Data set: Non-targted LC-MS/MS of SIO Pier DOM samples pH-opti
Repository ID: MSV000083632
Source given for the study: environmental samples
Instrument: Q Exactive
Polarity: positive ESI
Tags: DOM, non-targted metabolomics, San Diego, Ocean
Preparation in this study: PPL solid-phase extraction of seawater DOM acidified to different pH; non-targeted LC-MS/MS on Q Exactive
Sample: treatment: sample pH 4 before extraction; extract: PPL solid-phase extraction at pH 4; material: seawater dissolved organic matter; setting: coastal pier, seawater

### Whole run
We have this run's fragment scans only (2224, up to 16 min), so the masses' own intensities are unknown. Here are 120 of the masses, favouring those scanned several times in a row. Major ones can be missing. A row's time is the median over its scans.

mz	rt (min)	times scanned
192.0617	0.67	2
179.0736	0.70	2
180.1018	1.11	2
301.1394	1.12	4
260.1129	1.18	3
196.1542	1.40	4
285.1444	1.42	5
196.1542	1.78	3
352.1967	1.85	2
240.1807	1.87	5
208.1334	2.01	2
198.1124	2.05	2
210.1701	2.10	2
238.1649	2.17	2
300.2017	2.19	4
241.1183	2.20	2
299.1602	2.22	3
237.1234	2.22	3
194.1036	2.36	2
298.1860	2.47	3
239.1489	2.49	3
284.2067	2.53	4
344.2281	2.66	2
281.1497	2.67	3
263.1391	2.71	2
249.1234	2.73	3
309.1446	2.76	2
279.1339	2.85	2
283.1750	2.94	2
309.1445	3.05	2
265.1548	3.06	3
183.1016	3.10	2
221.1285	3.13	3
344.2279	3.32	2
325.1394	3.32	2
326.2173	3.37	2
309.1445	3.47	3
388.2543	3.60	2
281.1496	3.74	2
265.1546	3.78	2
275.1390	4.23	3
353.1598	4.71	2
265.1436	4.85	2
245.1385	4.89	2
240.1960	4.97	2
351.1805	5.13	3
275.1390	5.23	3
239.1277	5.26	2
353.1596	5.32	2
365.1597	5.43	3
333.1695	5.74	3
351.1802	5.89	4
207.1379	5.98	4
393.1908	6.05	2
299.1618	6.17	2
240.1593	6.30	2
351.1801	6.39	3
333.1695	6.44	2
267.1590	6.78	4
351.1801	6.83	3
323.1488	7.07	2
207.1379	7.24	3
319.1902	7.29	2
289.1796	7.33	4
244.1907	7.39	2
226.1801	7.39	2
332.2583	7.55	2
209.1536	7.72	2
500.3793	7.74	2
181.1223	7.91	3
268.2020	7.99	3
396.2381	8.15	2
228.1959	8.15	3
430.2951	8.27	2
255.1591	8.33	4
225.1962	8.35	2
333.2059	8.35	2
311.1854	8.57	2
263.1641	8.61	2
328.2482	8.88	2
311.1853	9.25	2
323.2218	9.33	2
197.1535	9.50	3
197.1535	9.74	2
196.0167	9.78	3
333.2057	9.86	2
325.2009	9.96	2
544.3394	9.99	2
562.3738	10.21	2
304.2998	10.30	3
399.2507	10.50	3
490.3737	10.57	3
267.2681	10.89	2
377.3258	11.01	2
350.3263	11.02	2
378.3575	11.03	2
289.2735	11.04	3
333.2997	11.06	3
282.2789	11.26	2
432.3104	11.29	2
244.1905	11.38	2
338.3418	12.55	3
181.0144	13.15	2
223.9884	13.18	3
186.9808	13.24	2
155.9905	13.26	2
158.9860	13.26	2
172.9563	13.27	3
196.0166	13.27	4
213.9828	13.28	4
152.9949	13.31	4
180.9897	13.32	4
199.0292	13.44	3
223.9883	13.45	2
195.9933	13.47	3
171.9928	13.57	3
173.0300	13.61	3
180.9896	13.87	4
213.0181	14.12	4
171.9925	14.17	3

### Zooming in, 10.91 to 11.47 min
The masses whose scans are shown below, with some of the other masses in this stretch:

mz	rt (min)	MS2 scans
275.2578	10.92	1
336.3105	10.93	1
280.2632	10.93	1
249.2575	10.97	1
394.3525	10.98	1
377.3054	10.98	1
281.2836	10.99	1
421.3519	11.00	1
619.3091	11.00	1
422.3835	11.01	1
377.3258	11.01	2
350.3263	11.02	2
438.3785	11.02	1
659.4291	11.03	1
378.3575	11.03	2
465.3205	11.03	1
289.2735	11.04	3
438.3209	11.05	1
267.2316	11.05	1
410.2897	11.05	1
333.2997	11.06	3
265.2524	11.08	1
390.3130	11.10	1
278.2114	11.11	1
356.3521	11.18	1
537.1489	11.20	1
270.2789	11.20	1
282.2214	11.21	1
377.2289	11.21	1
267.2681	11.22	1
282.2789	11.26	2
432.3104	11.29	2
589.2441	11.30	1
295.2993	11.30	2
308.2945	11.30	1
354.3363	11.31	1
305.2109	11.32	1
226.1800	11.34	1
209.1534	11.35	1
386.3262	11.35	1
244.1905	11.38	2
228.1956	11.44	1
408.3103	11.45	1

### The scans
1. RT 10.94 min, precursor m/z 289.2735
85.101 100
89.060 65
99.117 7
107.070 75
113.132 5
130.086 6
Likely formula C17H36O3 ([M+H]+, ion C17H37O3+). Estimated probability 0.98.
Possible structures for C17H36O3 [M+H]+ (probability): 2-(2-tridecoxyethoxy)ethanol, CCCCCCCCCCCCCOCCOCCO: 0.10; none of these: 0.90
Assigned peaks: 113.132 C8H17+; 107.070 C4H11O3+; 99.117 C7H15+; 85.101 C6H13+

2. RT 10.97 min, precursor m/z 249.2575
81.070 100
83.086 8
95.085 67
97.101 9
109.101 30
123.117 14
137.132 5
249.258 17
The ion is C18H33+. Estimated probability 1.00.
Assigned peaks: 249.258 C18H33+ precursor; 137.132 C10H17+; 123.117 C9H15+; 109.101 C8H13+; 97.101 C7H13+; 95.085 C7H11+; 83.086 C6H11+; 81.070 C6H9+

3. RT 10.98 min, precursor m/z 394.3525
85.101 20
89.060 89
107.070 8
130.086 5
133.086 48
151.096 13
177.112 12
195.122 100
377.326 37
Likely formula C21H44O5 ([M+NH4]+, ion C21H48NO5+). Estimated probability 0.96. Likely class: Organooxygen compounds.
Possible structures for C21H44O5 [M+NH4]+ (probability): 2-[2-[2-(2-tridecoxyethoxy)ethoxy]ethoxy]ethanol, CCCCCCCCCCCCCOCCOCCOCCOCCO: 0.13; 2-[2-[2-(2-tridecan-7-yloxyethoxy)ethoxy]ethoxy]ethanol, CCCCCCC(CCCCCC)OCCOCCOCCOCCO: 0.06; CCCCCCCCCCCC(C)OCCOCCOCCOCCO (in silico): 0.04; none of these: 0.77
Assigned peaks: 377.326 C21H45O5+ (NH3 lost); 195.122 C8H19O5+; 151.096 C6H15O4+; 107.070 C4H11O3+; 85.101 C6H13+

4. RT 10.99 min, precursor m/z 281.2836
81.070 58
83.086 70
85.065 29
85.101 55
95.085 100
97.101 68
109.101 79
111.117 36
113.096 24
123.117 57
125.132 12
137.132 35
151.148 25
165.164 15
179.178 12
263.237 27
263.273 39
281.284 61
The ion is C19H37O+. Estimated probability 1.00.
Assigned peaks: 281.284 C19H37O+ precursor; 263.273 C19H35+ (H2O lost); 179.178 C13H23+; 165.164 C12H21+; 151.148 C11H19+; 137.132 C10H17+; 125.132 C9H17+; 123.117 C9H15+; 113.096 C7H13O+; 111.117 C8H15+; 109.101 C8H13+; 97.101 C7H13+; 95.085 C7H11+; 85.101 C6H13+; 85.065 C5H9O+; 83.086 C6H11+; 81.070 C6H9+

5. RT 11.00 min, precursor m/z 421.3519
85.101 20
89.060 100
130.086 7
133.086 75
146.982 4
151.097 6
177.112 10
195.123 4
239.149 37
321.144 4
Likely formula C23H48O6 ([M+H]+, ion C23H49O6+). Estimated probability 0.98.
Assigned peaks: 239.149 C10H23O6+; 195.123 C8H19O5+; 151.097 C6H15O4+; 85.101 C6H13+

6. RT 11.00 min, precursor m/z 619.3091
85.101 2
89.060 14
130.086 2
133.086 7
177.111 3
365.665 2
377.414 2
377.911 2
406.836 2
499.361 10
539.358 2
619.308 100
Fragments with one fitting formula: 133.086 C6H13O3+, 130.086 C6H12NO2+, 89.060 C4H9O2+, 85.101 C6H13+. Often a marker: 133.086 (polyethylene glycol unit), 89.060 (polyethylene glycol unit); isomers are possible.

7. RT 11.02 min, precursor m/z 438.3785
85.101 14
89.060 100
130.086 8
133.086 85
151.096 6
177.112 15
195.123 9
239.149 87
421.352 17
Comes out with scan 5, and the two masses fit one molecule, C23H48O6, as [M+H]+ there and [M+NH4]+ here. So this ion is probably C23H52NO6+.
Assigned peaks: 421.352 C23H49O6+ (NH3 lost); 239.149 C10H23O6+; 195.123 C8H19O5+; 151.096 C6H15O4+; 85.101 C6H13+

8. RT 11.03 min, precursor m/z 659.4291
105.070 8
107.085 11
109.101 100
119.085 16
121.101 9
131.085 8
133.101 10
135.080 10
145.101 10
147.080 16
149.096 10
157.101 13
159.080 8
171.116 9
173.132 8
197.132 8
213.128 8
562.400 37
Putatively Fucoxanthin (C42H58O6, [M+H]+): CC(=O)OC1CC(C)(C)C(=C=CC(C)=CC=CC(C)=CC=CC=C(C)C=CC=C(C)C(=O)CC23OC2(C)CC(O)CC3(C)C)C(C)(O)C1.
Assigned peaks: 213.128 C15H17O+; 197.132 C15H17+; 173.132 C13H17+; 171.116 C13H15+; 159.080 C11H11O+; 157.101 C12H13+; 149.096 C10H13O+; 147.080 C10H11O+; 145.101 C11H13+; 135.080 C9H11O+; 133.101 C10H13+; 131.085 C10H11+; 121.101 C9H13+; 119.085 C9H11+; 109.101 C8H13+; 107.085 C8H11+; 105.070 C8H9+

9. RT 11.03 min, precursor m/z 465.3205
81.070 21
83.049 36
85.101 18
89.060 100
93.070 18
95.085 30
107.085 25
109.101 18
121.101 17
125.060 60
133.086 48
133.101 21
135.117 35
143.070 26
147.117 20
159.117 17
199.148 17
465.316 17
The ion is C27H45O6+. Estimated probability 0.94.
Assigned peaks: 465.316 C27H45O6+ precursor; 199.148 C15H19+; 159.117 C12H15+; 147.117 C11H15+; 143.070 C7H11O3+; 135.117 C10H15+; 133.101 C10H13+; 125.060 C7H9O2+; 121.101 C9H13+; 109.101 C8H13+; 107.085 C8H11+; 95.085 C7H11+; 93.070 C7H9+; 85.101 C6H13+; 83.049 C5H7O+; 81.070 C6H9+

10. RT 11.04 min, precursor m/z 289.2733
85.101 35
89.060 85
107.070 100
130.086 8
Likely formula C17H36O3 ([M+H]+, ion C17H37O3+). Estimated probability 0.97.
Assigned peaks: 107.070 C4H11O3+; 85.101 C6H13+

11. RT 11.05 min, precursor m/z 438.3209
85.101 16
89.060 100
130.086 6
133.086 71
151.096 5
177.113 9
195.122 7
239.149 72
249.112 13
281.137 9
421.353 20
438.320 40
Fragments with one fitting formula: 133.086 C6H13O3+, 130.086 C6H12NO2+, 89.060 C4H9O2+, 85.101 C6H13+. Often a marker: 133.086 (polyethylene glycol unit), 89.060 (polyethylene glycol unit); isomers are possible.

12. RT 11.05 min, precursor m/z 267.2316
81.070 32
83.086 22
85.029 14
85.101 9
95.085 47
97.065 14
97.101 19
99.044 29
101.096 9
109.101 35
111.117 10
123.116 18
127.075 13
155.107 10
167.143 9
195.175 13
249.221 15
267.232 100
The ion is C17H31O2+. Estimated probability 1.00.
Assigned peaks: 267.232 C17H31O2+ precursor; 249.221 C17H29O+ (H2O lost); 195.175 C13H23O+ (C4H8O lost); 167.143 C11H19O+; 155.107 C9H15O2+; 127.075 C7H11O2+; 123.116 C9H15+; 111.117 C8H15+; 109.101 C8H13+; 101.096 C6H13O+; 99.044 C5H7O2+; 97.101 C7H13+; 97.065 C6H9O+; 95.085 C7H11+; 85.101 C6H13+; 85.029 C4H5O2+; 83.086 C6H11+; 81.070 C6H9+

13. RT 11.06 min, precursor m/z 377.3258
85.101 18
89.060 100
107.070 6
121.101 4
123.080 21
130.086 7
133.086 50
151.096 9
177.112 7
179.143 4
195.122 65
Elutes with scan 3, and the two masses fit one molecule, C21H44O5, as [M+NH4]+ there and [M+H]+ here. Tentatively 2-[2-[2-(2-tridecoxyethoxy)ethoxy]ethoxy]ethanol, CCCCCCCCCCCCCOCCOCCOCCOCCO or a related isomer (C21H44O5, [M+H]+). Estimated probability 0.61.
Assigned peaks: 195.122 C8H19O5+; 179.143 C12H19O+; 151.096 C6H15O4+; 123.080 C8H11O+; 121.101 C9H13+; 107.070 C4H11O3+; 85.101 C6H13+

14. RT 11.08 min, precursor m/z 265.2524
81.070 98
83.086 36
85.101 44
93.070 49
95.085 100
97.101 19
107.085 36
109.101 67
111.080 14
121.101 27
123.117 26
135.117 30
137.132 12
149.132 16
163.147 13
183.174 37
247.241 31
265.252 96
The ion is C18H33O+. Estimated probability 1.00.
Assigned peaks: 265.252 C18H33O+ precursor; 247.241 C18H31+ (H2O lost); 183.174 C12H23O+ (C6H10 lost); 163.147 C12H19+; 149.132 C11H17+; 137.132 C10H17+; 135.117 C10H15+; 123.117 C9H15+; 121.101 C9H13+; 111.080 C7H11O+; 109.101 C8H13+; 107.085 C8H11+; 97.101 C7H13+; 95.085 C7H11+; 93.070 C7H9+; 85.101 C6H13+; 83.086 C6H11+; 81.070 C6H9+

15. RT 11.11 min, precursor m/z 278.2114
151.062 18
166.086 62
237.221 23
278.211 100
[M+H]+ of C17H27NO2, probably 2-Ethylhexyl 4-(dimethylamino)benzoate, CCCCC(CC)COC(=O)c1ccc(N(C)C)cc1. Estimated probability 0.75. Likely class: Benzene and substituted derivatives.
Possible structures for C17H27NO2 [M+H]+ (probability): 2-Ethylhexyl 4-(dimethylamino)benzoate, CCCCC(CC)COC(=O)c1ccc(N(C)C)cc1: 0.75; octyl 4-(dimethylamino)benzoate, CCCCCCCCOC(=O)c1ccc(N(C)C)cc1: 0.09; none of these: 0.16
Assigned peaks: 278.211 C17H28NO2+ precursor; 166.086 C9H12NO2+ (*OC(=O)c1ccc(N(C)C)cc1); 151.062 C8H9NO2+•

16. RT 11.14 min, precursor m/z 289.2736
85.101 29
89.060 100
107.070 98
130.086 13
Likely formula C17H36O3 ([M+H]+, ion C17H37O3+). Estimated probability 0.96.
Possible structures for C17H36O3 [M+H]+ (probability): 2-(2-tridecoxyethoxy)ethanol, CCCCCCCCCCCCCOCCOCCO: 0.39; 2-[2-(11-methyldodecoxy)ethoxy]ethanol, CC(C)CCCCCCCCCCOCCOCCO: 0.04; none of these: 0.57
Assigned peaks: 107.070 C4H11O3+; 85.101 C6H13+

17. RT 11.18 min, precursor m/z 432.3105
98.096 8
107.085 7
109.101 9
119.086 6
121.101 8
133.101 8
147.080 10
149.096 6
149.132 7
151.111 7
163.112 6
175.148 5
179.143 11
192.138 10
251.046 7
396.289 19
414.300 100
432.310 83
The ion is C26H42NO4+. Estimated probability 1.00.
Assigned peaks: 432.310 C26H42NO4+ precursor; 414.300 C26H40NO3+ (H2O lost); 396.289 C26H38NO2+ (2 H2O lost); 192.138 C12H18NO+; 179.143 C12H19O+; 175.148 C13H19+; 163.112 C11H15O+; 151.111 C10H15O+; 149.132 C11H17+; 149.096 C10H13O+; 147.080 C10H11O+; 133.101 C10H13+; 121.101 C9H13+; 119.086 C9H11+; 109.101 C8H13+; 107.085 C8H11+; 98.096 C6H12N+

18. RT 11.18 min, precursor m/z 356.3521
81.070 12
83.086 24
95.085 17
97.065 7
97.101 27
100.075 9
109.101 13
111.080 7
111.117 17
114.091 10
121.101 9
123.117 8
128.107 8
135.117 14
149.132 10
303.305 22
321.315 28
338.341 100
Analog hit: FA 22:1 | [M+H]+ | delta +17.0265 | +H3N. Ion formula C22H46NO2+. Likely change: ammonia added, most simply the ammonium adduct of the same compound. The formula is firmer than the structure.
Assigned peaks: 338.341 C22H44NO+ (H2O lost); 321.315 C22H41O+ (H2O + NH3 lost); 303.305 C22H39+ (2 H2O + NH3 lost); 149.132 C11H17+; 135.117 C10H15+; 128.107 C7H14NO+; 123.117 C9H15+; 121.101 C9H13+; 114.091 C6H12NO+; 111.117 C8H15+; 111.080 C7H11O+; 109.101 C8H13+; 97.101 C7H13+; 97.065 C6H9O+; 95.085 C7H11+; 83.086 C6H11+; 81.070 C6H9+

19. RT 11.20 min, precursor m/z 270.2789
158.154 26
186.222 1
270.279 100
The ion is C17H36NO+. Estimated probability 1.00.
Possible structures for C17H35NO [M+H]+ (probability): N-octylnonanamide, CCCCCCCCNC(=O)CCCCCCCC: 0.21; none of these: 0.79
Assigned peaks: 270.279 C17H36NO+ precursor; 186.222 C12H28N+ (C5H8O lost); 158.154 C9H20NO+

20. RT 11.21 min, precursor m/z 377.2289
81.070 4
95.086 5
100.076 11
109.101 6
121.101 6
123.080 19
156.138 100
Fragments with one fitting formula: 156.138 C9H18NO+, 123.080 C8H11O+, 121.101 C9H13+, 109.101 C8H13+, 100.076 C5H10NO+. Candidate ion formulas, none certain: C17H33N2O7+ 0.34.

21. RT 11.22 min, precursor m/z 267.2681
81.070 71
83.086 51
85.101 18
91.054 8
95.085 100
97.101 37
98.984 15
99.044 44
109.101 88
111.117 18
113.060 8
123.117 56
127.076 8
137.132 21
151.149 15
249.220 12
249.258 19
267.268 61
The ion is C18H35O+. Estimated probability 1.00.
Assigned peaks: 267.268 C18H35O+ precursor; 249.258 C18H33+ (H2O lost); 151.149 C11H19+; 137.132 C10H17+; 123.117 C9H15+; 111.117 C8H15+; 109.101 C8H13+; 97.101 C7H13+; 95.085 C7H11+; 85.101 C6H13+; 83.086 C6H11+; 81.070 C6H9+

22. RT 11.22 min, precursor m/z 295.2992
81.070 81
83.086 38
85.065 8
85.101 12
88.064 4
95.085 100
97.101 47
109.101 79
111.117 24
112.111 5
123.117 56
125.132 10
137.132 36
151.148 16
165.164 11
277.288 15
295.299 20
Likely formula C20H38O ([M+H]+, ion C20H39O+). Estimated probability 0.72.
Assigned peaks: 295.299 C20H39O+ precursor; 165.164 C12H21+; 151.148 C11H19+; 137.132 C10H17+; 125.132 C9H17+; 123.117 C9H15+; 111.117 C8H15+; 109.101 C8H13+; 97.101 C7H13+; 95.085 C7H11+; 85.101 C6H13+; 85.065 C5H9O+; 83.086 C6H11+; 81.070 C6H9+

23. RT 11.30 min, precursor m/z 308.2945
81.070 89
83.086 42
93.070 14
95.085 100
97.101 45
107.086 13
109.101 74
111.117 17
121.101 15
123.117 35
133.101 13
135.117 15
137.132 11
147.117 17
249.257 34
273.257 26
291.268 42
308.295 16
The ion is C20H38NO+. Estimated probability 1.00.
Assigned peaks: 308.295 C20H38NO+ precursor; 291.268 C20H35O+ (NH3 lost); 273.257 C20H33+ (H2O + NH3 lost); 249.257 C18H33+ (C2H5NO lost); 147.117 C11H15+; 137.132 C10H17+; 135.117 C10H15+; 133.101 C10H13+; 123.117 C9H15+; 121.101 C9H13+; 111.117 C8H15+; 109.101 C8H13+; 107.086 C8H11+; 97.101 C7H13+; 95.085 C7H11+; 93.070 C7H9+; 83.086 C6H11+; 81.070 C6H9+

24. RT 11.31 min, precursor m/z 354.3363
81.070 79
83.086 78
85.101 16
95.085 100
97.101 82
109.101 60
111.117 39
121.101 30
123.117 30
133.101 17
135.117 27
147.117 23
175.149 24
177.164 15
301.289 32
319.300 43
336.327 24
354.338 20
The ion is C22H44NO2+. Estimated probability 0.96.
Assigned peaks: 354.338 C22H44NO2+ precursor; 319.300 C22H39O+ (H2O + NH3 lost); 301.289 C22H37+ (2 H2O + NH3 lost); 177.164 C13H21+; 175.149 C13H19+; 147.117 C11H15+; 135.117 C10H15+; 133.101 C10H13+; 123.117 C9H15+; 121.101 C9H13+; 111.117 C8H15+; 109.101 C8H13+; 97.101 C7H13+; 95.085 C7H11+; 85.101 C6H13+; 83.086 C6H11+; 81.070 C6H9+

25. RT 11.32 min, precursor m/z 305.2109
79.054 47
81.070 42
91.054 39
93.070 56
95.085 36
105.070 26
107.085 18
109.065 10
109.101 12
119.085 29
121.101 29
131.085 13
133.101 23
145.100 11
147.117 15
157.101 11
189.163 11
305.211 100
The ion is C19H29O3+. Estimated probability 0.99.
Assigned peaks: 305.211 C19H29O3+ precursor; 157.101 C12H13+; 147.117 C11H15+; 145.100 C11H13+; 133.101 C10H13+; 131.085 C10H11+; 121.101 C9H13+; 119.085 C9H11+; 109.101 C8H13+; 109.065 C7H9O+; 107.085 C8H11+; 105.070 C8H9+; 95.085 C7H11+; 93.070 C7H9+; 91.054 C7H7+; 81.070 C6H9+; 79.054 C6H7+

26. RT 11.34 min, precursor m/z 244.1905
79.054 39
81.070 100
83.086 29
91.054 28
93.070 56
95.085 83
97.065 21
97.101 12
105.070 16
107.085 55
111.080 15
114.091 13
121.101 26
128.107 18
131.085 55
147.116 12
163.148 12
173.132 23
The ion is C13H26NO3+. Estimated probability 1.00.
Assigned peaks: 173.132 C13H17+; 163.148 C12H19+; 147.116 C11H15+; 131.085 C10H11+; 128.107 C7H14NO+; 121.101 C9H13+; 114.091 C6H12NO+; 111.080 C7H11O+; 107.085 C8H11+; 105.070 C8H9+; 97.101 C7H13+; 97.065 C6H9O+; 95.085 C7H11+; 93.070 C7H9+; 91.054 C7H7+; 83.086 C6H11+; 81.070 C6H9+; 79.054 C6H7+

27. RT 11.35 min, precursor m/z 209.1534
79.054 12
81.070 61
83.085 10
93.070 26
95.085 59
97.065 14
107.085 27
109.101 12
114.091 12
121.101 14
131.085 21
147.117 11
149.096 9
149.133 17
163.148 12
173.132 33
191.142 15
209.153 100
The ion is C13H21O2+. Estimated probability 1.00.
Assigned peaks: 209.153 C13H21O2+ precursor; 191.142 C13H19O+ (H2O lost); 173.132 C13H17+ (2 H2O lost); 163.148 C12H19+ (CH2O2 lost); 149.133 C11H17+ (C2H4O2 lost); 149.096 C10H13O+ (C3H8O lost); 147.117 C11H15+ (C2H6O2 lost); 131.085 C10H11+; 121.101 C9H13+ (C4H8O2 lost); 109.101 C8H13+; 107.085 C8H11+; 97.065 C6H9O+; 95.085 C7H11+; 93.070 C7H9+; 83.085 C6H11+; 81.070 C6H9+; 79.054 C6H7+

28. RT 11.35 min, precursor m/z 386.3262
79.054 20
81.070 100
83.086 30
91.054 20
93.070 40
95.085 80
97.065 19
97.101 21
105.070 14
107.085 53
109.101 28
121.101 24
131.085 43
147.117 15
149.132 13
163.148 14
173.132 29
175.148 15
Ion formula probably C22H44NO4+. Estimated probability 0.81.
Assigned peaks: 175.148 C13H19+; 173.132 C13H17+; 163.148 C12H19+; 149.132 C11H17+; 147.117 C11H15+; 131.085 C10H11+; 121.101 C9H13+; 109.101 C8H13+; 107.085 C8H11+; 105.070 C8H9+; 97.101 C7H13+; 97.065 C6H9O+; 95.085 C7H11+; 93.070 C7H9+; 91.054 C7H7+; 83.086 C6H11+; 81.070 C6H9+; 79.054 C6H7+

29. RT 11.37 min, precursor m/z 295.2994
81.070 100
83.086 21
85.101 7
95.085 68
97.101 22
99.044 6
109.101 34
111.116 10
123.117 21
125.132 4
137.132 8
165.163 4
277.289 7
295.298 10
Likely formula C20H38O ([M+H]+, ion C20H39O+). Estimated probability 0.71.
Assigned peaks: 295.298 C20H39O+ precursor; 277.289 C20H37+ (H2O lost); 165.163 C12H21+; 137.132 C10H17+; 125.132 C9H17+; 123.117 C9H15+; 111.116 C8H15+; 109.101 C8H13+; 97.101 C7H13+; 95.085 C7H11+; 85.101 C6H13+; 83.086 C6H11+; 81.070 C6H9+

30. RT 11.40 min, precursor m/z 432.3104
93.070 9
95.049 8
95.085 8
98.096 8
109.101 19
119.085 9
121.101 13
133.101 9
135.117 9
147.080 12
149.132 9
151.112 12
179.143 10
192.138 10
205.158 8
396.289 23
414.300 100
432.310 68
The ion is C26H42NO4+. Estimated probability 1.00.
Assigned peaks: 432.310 C26H42NO4+ precursor; 414.300 C26H40NO3+ (H2O lost); 396.289 C26H38NO2+ (2 H2O lost); 205.158 C14H21O+; 192.138 C12H18NO+; 179.143 C12H19O+; 151.112 C10H15O+; 149.132 C11H17+; 147.080 C10H11O+; 135.117 C10H15+; 133.101 C10H13+; 121.101 C9H13+; 119.085 C9H11+; 109.101 C8H13+; 98.096 C6H12N+; 95.085 C7H11+; 95.049 C6H7O+; 93.070 C7H9+

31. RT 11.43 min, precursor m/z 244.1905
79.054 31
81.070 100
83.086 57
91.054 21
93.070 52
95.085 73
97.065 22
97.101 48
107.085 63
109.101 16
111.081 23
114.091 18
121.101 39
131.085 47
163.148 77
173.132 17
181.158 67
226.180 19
The ion is C13H26NO3+. Estimated probability 1.00.
Assigned peaks: 226.180 C13H24NO2+ (H2O lost); 181.158 C12H21O+ (CH5NO2 lost); 173.132 C13H17+; 163.148 C12H19+; 131.085 C10H11+; 121.101 C9H13+; 114.091 C6H12NO+; 111.081 C7H11O+; 109.101 C8H13+; 107.085 C8H11+; 97.101 C7H13+; 97.065 C6H9O+; 95.085 C7H11+; 93.070 C7H9+; 91.054 C7H7+; 83.086 C6H11+; 81.070 C6H9+; 79.054 C6H7+

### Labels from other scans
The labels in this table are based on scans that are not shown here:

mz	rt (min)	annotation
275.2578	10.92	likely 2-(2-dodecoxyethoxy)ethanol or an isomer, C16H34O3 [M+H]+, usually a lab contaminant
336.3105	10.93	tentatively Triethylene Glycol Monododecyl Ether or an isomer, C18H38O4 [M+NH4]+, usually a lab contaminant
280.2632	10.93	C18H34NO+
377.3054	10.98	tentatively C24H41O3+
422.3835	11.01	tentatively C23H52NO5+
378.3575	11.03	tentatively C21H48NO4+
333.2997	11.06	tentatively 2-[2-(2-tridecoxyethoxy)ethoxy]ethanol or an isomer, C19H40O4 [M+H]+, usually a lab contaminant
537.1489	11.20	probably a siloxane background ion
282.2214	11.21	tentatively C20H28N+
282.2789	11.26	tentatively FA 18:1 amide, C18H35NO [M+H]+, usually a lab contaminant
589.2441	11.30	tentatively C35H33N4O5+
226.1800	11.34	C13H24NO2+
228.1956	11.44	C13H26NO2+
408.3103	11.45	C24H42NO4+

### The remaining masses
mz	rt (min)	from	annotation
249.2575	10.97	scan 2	C18H33+
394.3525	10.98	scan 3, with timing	probably [M+NH4]+ of the molecule that gives 377.3258 (C21H44O5), usually a lab contaminant
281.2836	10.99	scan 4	C19H37O+
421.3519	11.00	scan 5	probably C23H48O6 [M+H]+
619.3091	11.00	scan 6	unknown
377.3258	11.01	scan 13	tentatively 2-[2-[2-(2-tridecoxyethoxy)ethoxy]ethoxy]ethanol or an isomer, C21H44O5 [M+H]+, usually a lab contaminant
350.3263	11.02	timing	probably [M+NH4]+ of the molecule that gives 333.2997 (tentatively 2-[2-(2-tridecoxyethoxy)ethoxy]ethanol or an isomer), usually a lab contaminant
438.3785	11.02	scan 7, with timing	probably [M+NH4]+ of the molecule that gives 421.3519 (C23H48O6)
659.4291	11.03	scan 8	putatively Fucoxanthin, C42H58O6 [M+H]+
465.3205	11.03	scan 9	C27H45O6+
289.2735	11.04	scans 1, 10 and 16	probably C17H36O3 [M+H]+
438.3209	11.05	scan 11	unknown
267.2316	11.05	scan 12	C17H31O2+
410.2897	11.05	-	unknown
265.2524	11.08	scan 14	C18H33O+
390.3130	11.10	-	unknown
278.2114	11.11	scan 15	likely 2-Ethylhexyl 4-(dimethylamino)benzoate, C17H27NO2 [M+H]+
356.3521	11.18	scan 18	C22H46NO2+
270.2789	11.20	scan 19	C17H36NO+
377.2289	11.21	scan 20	unknown
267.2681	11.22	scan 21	C18H35O+
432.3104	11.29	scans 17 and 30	C26H42NO4+
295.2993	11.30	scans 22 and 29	probably C20H38O [M+H]+
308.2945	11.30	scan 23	C20H38NO+
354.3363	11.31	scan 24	C22H44NO2+
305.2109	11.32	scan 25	C19H29O3+
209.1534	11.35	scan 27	C13H21O2+
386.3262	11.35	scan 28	tentatively C22H44NO4+
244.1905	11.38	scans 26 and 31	C13H26NO3+

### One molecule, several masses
- At 11.00 min, 2 masses probably come from one molecule, C23H48O6: 421.3519 [M+H]+ and 438.3785 [M+NH4]+.
- At 11.01 min, 2 masses probably come from one molecule, tentatively 2-[2-[2-(2-tridecoxyethoxy)ethoxy]ethoxy]ethanol or an isomer (C21H44O5), usually a lab contaminant: 377.3258 [M+H]+ and 394.3525 [M+NH4]+.
- At 11.06 min, 2 masses probably come from one molecule, tentatively 2-[2-(2-tridecoxyethoxy)ethoxy]ethanol or an isomer (C19H40O4), usually a lab contaminant: 333.2997 [M+H]+ and 350.3263 [M+NH4]+.